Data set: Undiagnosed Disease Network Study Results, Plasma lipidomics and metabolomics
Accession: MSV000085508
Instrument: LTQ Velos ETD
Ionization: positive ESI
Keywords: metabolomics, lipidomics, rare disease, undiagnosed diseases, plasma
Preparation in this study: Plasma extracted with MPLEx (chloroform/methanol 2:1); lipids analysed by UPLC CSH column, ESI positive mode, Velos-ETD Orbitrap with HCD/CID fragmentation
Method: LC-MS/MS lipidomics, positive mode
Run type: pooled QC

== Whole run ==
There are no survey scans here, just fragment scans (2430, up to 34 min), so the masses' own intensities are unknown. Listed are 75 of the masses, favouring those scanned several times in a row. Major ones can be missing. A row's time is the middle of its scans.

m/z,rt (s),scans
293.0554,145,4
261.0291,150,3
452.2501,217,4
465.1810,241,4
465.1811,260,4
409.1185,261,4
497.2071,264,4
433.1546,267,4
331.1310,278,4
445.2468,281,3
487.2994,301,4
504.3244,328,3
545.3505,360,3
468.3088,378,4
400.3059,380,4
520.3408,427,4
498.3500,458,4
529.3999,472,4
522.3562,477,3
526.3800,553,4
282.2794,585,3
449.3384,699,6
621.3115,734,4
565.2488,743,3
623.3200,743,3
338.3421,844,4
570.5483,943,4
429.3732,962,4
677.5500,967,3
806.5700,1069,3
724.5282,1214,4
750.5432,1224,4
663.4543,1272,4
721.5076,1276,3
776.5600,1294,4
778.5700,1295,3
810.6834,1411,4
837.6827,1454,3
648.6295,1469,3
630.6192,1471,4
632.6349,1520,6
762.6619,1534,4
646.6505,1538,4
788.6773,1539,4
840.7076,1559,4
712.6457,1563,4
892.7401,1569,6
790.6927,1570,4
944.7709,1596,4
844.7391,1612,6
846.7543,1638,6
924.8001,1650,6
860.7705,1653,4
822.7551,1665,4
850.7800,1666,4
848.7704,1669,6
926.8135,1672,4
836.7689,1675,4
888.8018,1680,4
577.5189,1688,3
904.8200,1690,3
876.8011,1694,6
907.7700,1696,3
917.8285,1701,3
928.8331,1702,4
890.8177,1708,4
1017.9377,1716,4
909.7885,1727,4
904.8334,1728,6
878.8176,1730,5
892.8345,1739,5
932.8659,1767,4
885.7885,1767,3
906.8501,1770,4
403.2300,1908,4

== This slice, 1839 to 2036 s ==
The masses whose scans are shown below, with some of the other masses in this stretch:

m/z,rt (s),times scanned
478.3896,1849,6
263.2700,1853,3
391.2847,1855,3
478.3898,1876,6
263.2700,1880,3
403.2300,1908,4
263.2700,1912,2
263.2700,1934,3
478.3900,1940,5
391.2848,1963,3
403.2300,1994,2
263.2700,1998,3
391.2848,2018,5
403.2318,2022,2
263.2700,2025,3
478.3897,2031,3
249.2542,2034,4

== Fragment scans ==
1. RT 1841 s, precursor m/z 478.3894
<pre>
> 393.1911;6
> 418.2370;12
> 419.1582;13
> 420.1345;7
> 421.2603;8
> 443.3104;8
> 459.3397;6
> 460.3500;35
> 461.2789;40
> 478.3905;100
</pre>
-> Ion formula probably C29H52NO4+. This scan alone may not settle the call.

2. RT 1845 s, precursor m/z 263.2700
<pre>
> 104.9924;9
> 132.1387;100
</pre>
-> Ion formula probably C14H35N2O2+. (p = 0.74).
Fragment ions: 132.1387: C7H18NO+

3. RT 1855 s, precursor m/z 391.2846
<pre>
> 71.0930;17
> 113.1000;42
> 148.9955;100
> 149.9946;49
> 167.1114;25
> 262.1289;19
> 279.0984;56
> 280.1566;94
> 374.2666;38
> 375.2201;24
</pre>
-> Ion formula probably C24H39O4+. Some main peaks are unassigned, so the spectrum may be mixed.

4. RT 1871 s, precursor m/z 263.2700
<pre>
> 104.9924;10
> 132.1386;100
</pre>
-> Ion formula probably C14H35N2O2+. (p = 0.74).
Fragment ions: 132.1386: C7H18NO+

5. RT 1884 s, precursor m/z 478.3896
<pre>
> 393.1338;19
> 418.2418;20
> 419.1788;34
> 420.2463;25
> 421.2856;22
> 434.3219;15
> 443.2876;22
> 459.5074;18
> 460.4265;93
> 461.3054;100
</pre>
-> Ion formula probably C29H52NO4+. This scan alone may not settle the call.

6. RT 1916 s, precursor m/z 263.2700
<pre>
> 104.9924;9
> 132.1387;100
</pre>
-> Ion formula probably C14H35N2O2+. (p = 0.74).
Fragment ions: 132.1387: C7H18NO+

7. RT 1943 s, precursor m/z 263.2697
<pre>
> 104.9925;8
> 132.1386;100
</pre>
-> Ion formula probably C14H35N2O2+. (p = 0.74).
Fragment ions: 132.1386: C7H18NO+

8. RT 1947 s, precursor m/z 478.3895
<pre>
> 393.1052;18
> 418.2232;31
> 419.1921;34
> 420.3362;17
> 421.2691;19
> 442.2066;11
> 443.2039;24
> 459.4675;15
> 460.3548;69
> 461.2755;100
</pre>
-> Ion formula probably C29H52NO4+. This scan alone may not settle the call.

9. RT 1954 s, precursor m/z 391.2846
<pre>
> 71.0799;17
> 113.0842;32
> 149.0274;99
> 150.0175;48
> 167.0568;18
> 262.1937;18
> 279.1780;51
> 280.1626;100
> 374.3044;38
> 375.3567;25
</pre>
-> Ion formula probably C24H39O4+. Some main peaks are unassigned, so the spectrum may be mixed.

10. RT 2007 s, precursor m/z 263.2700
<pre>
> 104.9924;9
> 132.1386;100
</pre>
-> Ion formula probably C14H35N2O2+. (p = 0.74).
Fragment ions: 132.1386: C7H18NO+

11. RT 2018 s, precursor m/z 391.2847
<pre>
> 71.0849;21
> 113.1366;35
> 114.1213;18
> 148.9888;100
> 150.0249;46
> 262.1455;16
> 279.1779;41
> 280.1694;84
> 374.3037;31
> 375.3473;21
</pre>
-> Ion formula probably C24H39O4+. Some main peaks are unassigned, so the spectrum may be mixed.

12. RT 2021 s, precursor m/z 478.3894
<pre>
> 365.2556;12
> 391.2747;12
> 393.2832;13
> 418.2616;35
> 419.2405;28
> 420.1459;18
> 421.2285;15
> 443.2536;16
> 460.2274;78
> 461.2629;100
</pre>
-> Ion formula probably C29H52NO4+.

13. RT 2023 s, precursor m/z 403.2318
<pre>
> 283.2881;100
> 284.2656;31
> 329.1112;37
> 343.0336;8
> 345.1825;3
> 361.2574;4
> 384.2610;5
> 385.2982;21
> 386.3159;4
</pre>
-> Ion formula probably C20H35O8+. This scan alone may not settle the call.

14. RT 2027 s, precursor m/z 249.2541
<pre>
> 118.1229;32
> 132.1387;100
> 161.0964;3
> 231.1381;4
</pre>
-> By mass alone: 132.1387 C7H18NO+, 118.1229 C6H16NO+. Formula: undetermined. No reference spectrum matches.

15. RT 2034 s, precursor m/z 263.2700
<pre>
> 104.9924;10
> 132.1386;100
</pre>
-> Ion formula probably C14H35N2O2+. (p = 0.74).
Fragment ions: 132.1386: C7H18NO+

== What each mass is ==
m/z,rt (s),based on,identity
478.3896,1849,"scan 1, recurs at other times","tentatively C29H52NO4+ (perhaps background, or a peak's tail)"
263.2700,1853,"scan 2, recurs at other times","tentatively C14H35N2O2+ (perhaps background, or a peak's tail)"
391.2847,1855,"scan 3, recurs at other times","tentatively C24H39O4+ (the spectrum may be mixed) (perhaps background, or a peak's tail)"
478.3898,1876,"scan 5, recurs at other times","tentatively C29H52NO4+ (perhaps background, or a peak's tail)"
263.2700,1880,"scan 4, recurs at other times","tentatively C14H35N2O2+ (perhaps background, or a peak's tail)"
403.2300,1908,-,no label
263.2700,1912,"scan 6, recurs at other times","tentatively C14H35N2O2+ (perhaps background, or a peak's tail)"
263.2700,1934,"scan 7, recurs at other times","tentatively C14H35N2O2+ (perhaps background, or a peak's tail)"
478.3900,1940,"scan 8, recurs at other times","tentatively C29H52NO4+ (perhaps background, or a peak's tail)"
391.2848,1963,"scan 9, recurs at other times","tentatively C24H39O4+ (the spectrum may be mixed) (perhaps background, or a peak's tail)"
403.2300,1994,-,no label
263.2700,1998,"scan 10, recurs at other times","tentatively C14H35N2O2+ (perhaps background, or a peak's tail)"
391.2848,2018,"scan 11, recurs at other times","tentatively C24H39O4+ (the spectrum may be mixed) (perhaps background, or a peak's tail)"
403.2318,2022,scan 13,tentatively C20H35O8+
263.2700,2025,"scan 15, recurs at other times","tentatively C14H35N2O2+ (perhaps background, or a peak's tail)"
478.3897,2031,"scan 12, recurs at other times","tentatively C29H52NO4+ (perhaps background, or a peak's tail)"
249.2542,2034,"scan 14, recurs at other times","no label (perhaps background, or a peak's tail)"